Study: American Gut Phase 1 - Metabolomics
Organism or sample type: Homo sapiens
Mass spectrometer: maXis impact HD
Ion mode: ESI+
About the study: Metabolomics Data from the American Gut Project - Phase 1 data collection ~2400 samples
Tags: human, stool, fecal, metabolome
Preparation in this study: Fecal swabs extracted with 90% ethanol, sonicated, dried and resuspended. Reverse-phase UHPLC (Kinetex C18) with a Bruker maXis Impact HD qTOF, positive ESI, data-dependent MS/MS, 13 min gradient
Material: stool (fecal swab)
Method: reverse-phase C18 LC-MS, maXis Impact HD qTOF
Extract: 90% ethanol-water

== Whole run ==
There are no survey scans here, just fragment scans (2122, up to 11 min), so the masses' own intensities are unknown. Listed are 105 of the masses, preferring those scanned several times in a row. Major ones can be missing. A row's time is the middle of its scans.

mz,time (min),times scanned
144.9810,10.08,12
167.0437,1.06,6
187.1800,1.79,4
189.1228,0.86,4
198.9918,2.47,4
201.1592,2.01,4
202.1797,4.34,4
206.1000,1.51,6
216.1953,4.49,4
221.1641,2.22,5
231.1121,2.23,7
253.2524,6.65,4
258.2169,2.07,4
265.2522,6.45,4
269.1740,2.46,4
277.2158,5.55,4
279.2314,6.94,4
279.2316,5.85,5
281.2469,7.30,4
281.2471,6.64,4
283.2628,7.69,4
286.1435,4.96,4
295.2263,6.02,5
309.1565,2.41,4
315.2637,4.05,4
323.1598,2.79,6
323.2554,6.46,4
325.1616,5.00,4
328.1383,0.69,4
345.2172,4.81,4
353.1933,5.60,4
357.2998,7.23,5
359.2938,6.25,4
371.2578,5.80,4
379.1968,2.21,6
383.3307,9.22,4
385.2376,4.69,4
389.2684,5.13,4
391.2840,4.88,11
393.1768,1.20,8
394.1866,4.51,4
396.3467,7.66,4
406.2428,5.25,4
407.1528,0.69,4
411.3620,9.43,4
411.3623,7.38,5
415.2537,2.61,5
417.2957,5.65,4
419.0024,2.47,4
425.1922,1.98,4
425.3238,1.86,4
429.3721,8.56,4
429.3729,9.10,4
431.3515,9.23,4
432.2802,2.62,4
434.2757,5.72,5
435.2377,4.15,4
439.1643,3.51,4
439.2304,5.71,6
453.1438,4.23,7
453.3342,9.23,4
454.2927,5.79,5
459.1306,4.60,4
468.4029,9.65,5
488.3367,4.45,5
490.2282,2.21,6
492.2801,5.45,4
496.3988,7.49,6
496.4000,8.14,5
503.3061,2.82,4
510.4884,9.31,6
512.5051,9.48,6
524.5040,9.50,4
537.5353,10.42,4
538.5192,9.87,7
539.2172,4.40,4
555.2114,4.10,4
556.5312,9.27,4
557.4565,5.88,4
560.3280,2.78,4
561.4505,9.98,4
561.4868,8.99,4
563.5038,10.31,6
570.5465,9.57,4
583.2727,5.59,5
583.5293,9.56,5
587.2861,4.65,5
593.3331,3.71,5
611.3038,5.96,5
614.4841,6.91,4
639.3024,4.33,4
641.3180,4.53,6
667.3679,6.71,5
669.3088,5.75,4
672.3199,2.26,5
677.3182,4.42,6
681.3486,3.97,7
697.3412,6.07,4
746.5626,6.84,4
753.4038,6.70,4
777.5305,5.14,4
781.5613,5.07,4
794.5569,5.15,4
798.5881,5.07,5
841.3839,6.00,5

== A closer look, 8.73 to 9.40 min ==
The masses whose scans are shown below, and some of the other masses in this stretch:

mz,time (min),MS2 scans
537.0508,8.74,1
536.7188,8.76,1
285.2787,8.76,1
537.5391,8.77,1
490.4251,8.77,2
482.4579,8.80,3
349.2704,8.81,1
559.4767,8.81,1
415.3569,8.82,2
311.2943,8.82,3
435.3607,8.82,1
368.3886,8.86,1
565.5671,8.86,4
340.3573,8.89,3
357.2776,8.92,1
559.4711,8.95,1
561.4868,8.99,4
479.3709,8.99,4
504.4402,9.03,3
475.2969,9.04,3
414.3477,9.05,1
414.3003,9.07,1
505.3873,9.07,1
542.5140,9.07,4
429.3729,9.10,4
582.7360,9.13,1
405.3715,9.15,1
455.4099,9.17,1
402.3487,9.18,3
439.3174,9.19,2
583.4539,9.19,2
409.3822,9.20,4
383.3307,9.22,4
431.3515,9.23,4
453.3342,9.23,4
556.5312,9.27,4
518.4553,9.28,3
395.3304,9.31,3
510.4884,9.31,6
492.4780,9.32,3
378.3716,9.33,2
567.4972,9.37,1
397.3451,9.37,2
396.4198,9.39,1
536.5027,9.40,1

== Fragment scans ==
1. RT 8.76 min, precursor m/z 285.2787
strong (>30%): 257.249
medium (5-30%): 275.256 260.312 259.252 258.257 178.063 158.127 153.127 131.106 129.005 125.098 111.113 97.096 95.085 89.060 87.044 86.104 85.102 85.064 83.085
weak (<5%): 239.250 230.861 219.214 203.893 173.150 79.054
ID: Composition C18H37O2+; not identified further.

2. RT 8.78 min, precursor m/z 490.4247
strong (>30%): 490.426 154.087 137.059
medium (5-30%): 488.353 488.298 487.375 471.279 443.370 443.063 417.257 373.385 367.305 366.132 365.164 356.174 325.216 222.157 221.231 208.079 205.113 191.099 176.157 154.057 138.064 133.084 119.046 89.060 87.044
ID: Ion C31H56NO3+, likely [M+H]+ of C31H55NO3; structure open. Class: Phenols.
Candidates for C31H55NO3 [M+H]+, with the chance of each: N-[2-(3,4-dihydroxyphenyl)ethyl]tricosanamide, CCCCCCCCCCCCCCCCCCCCCCC(=O)NCCc1ccc(O)c(O)c1 (in silico) 21%; CCCCCCCCCCCCCCCCCCCCCCC(=O)NCc1ccc(O)c(OC)c1 (in silico) 3%; not listed 76%
Peak formulas, by exact mass: 87.044: C4H7O2+; 137.059: C8H9O2+; 154.087: C8H12NO2+; 490.426: C31H56NO3+ precursor

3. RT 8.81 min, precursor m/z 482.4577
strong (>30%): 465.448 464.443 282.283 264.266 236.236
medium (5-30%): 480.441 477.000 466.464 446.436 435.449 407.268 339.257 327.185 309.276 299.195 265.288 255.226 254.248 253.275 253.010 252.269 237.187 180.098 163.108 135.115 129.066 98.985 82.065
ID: Best ion formula, uncertain: C30H60NO3+. This ion alone may not settle the call.
Peak formulas, by exact mass: 82.065: C5H8N+; 135.115: C10H15+; 236.236: C16H30N+; 252.269: C17H34N+; 254.248: C16H32NO+; 264.266: C18H34N+; 265.288: C19H37+; 446.436: C30H56NO+ loss of 2 H2O; 464.443: C30H58NO2+ loss of H2O

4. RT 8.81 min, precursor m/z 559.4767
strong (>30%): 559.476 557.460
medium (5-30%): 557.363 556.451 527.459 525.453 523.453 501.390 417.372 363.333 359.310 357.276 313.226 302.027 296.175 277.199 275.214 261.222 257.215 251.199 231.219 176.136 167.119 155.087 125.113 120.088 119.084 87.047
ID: Losses from the precursor: 2 H2O to 523.453.

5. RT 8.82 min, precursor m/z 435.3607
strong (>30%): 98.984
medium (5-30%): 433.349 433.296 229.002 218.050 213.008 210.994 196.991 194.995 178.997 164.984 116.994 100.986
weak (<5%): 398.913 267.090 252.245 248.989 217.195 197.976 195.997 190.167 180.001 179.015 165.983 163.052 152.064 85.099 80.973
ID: [M+H]+ of C24H51O4P; best candidate, uncertain: Tris(2-ethylhexyl)phosphate, CCCCC(CC)COP(=O)(OCC(CC)CCCC)OCC(CC)CCCC. Class: Organic phosphoric acids and derivatives.
Candidates for C24H51O4P [M+H]+, with the chance of each: Tris(2-ethylhexyl)phosphate, CCCCC(CC)COP(=O)(OCC(CC)CCCC)OCC(CC)CCCC 58%; not listed 42%
Peak formulas, by exact mass: 80.973: H2O3P+; 98.984: H4O4P+

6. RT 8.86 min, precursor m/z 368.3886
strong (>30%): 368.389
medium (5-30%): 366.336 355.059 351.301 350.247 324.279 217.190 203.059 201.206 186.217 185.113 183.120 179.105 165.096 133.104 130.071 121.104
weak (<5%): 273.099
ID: Best ion formula, uncertain: C24H50NO+. A better scan would help confirm this. Some main peaks are unassigned, so the spectrum may be mixed.

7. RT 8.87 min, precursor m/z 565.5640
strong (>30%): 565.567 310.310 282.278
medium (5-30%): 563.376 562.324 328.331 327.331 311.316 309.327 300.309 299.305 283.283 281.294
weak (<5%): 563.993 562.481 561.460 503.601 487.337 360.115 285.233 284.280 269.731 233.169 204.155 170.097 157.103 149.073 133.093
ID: [M+H]+ of C36H72N2O2; probably N-[2-(hexadecanoylamino)ethyl]octadecanamide, CCCCCCCCCCCCCCCCCC(=O)NCCNC(=O)CCCCCCCCCCCCCCC or a near isomer.
Peak formulas, by exact mass: 281.294: C18H37N2+; 282.278: C18H36NO+; 299.305: C18H39N2O+; 309.327: C20H41N2+; 310.310: C20H40NO+; 565.567: C36H73N2O2+ precursor

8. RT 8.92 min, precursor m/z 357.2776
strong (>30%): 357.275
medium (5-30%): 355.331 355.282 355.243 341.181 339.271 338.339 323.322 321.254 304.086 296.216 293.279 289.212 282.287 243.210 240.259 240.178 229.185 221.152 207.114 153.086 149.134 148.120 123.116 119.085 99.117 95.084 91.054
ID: Best ion formula, uncertain: C24H37O2+.

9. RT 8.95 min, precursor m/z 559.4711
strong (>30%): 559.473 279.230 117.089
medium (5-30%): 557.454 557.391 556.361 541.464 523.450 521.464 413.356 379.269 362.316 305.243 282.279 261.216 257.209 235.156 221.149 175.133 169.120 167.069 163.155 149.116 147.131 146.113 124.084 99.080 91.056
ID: Best ion formula, uncertain: C36H63O4+.

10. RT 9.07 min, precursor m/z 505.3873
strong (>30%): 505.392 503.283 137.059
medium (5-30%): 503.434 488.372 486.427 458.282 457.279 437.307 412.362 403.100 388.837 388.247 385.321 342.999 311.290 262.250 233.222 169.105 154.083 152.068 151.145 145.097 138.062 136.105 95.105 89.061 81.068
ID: Best ion formula, uncertain: C31H53O5+.

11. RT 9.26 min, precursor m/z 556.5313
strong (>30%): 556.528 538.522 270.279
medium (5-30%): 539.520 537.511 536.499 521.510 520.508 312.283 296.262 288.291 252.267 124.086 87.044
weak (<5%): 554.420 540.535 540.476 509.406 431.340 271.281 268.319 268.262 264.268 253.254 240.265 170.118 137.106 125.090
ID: Composition C34H70NO4+; not identified further.

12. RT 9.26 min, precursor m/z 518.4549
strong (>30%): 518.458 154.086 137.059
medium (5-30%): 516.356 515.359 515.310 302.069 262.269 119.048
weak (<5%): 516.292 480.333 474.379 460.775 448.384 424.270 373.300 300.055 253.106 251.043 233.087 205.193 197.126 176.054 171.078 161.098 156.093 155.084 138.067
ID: Ion C33H60NO3+, likely [M+H]+ of C33H59NO3; structure open. Class: Phenols.
Peak formulas, by exact mass: 119.048: C8H7O+; 137.059: C8H9O2+; 154.086: C8H12NO2+; 518.458: C33H60NO3+ precursor

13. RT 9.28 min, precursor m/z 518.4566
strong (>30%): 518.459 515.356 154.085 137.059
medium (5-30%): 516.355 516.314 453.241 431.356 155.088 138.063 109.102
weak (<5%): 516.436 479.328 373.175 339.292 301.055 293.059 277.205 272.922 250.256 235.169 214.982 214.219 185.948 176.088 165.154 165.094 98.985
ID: Composition C33H60NO3+; not identified further.

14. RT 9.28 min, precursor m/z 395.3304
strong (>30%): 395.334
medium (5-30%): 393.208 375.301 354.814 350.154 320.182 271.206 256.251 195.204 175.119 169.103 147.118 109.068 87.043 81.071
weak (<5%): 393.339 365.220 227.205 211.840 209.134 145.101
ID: Low-mass fragments fit 145.101 C11H13+, 87.043 C4H7O2+.

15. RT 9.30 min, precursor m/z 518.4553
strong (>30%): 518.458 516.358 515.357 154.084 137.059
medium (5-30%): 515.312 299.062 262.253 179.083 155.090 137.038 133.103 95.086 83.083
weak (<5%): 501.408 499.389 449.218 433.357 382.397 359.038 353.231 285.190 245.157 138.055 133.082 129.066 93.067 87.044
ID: Composition C33H60NO3+; not identified further.

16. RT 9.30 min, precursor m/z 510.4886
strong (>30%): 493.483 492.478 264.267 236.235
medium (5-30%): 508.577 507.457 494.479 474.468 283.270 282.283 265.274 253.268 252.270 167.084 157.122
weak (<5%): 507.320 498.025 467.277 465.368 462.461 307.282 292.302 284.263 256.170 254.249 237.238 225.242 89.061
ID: A weak lead: Cer 32:1;O2, C32H63NO3, [M+H]+.
Peak formulas, by exact mass: 157.122: C9H17O2+; 236.235: C16H30N+; 252.270: C17H34N+; 264.267: C18H34N+; 474.468: C32H60NO+ loss of 2 H2O; 492.478: C32H62NO2+ loss of H2O

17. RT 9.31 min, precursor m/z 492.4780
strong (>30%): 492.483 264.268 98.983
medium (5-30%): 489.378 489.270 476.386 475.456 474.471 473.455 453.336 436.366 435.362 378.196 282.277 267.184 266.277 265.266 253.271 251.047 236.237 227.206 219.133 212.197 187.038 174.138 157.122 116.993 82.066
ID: Best ion formula, uncertain: C32H62NO2+.

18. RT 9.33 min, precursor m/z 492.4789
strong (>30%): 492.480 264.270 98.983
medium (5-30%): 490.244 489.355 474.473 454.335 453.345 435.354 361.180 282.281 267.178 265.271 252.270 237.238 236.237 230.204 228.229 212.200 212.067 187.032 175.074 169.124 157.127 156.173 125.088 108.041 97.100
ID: Composition C32H62NO2+; not identified further. A better scan would help confirm this.

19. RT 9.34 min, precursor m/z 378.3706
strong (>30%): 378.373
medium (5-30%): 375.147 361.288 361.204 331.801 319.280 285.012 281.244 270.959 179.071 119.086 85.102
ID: Best ion formula, uncertain: C25H48NO+. A better scan would help confirm this.

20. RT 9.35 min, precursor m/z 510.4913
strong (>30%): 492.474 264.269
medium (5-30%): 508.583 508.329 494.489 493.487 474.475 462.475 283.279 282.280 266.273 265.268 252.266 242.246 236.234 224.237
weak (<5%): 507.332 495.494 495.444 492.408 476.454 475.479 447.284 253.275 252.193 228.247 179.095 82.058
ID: A weak lead: Cer 32:1;O2, C32H63NO3, [M+H]+.
Peak formulas, by exact mass: 224.237: C15H30N+; 242.246: C15H32NO+; 252.266: C17H34N+; 264.269: C18H34N+; 282.280: C18H36NO+; 492.474: C32H62NO2+ loss of H2O

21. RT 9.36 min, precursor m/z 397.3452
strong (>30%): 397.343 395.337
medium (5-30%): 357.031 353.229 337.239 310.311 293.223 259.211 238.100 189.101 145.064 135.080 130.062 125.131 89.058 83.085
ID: Best ion formula, uncertain: C28H45O+. A better scan would help confirm this.

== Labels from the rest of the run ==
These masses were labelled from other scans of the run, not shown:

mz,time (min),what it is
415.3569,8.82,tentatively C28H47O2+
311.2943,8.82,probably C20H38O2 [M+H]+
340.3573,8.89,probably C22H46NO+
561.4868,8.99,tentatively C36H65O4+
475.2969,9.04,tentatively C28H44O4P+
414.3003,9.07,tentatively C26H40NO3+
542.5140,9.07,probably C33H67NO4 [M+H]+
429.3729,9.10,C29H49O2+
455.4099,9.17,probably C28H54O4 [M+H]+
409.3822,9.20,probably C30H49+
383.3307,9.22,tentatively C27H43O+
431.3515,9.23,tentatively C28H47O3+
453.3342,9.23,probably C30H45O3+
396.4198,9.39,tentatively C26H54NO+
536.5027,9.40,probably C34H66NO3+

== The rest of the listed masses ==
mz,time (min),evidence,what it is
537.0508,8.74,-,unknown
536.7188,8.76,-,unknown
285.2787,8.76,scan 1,probably C18H37O2+
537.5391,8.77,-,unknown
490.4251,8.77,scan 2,probably C31H55NO3 [M+H]+
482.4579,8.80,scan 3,tentatively C30H60NO3+
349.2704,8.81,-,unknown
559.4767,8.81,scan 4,unknown
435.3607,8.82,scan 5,"tentatively Tris(2-ethylhexyl)phosphate, C24H51O4P [M+H]+, usually a lab contaminant"
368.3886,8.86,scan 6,tentatively C24H50NO+ (the spectrum may be mixed)
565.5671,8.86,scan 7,"likely N-[2-(hexadecanoylamino)ethyl]octadecanamide or an isomer, C36H72N2O2 [M+H]+, usually a lab contaminant"
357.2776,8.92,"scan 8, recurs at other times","tentatively C24H37O2+ (perhaps background, or a peak's tail)"
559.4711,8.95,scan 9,tentatively C36H63O4+
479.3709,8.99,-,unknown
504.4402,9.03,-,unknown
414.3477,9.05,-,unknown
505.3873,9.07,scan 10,tentatively C31H53O5+
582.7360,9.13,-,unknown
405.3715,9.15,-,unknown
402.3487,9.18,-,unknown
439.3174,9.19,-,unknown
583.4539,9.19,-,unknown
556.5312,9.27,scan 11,probably C34H70NO4+
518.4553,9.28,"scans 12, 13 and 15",probably C33H59NO3 [M+H]+
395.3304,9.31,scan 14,unknown
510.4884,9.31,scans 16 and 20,"tentatively Cer 32:1;O2, C32H63NO3 [M+H]+"
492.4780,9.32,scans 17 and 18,tentatively C32H62NO2+
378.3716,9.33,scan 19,tentatively C25H48NO+
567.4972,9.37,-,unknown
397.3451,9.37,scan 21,tentatively C28H45O+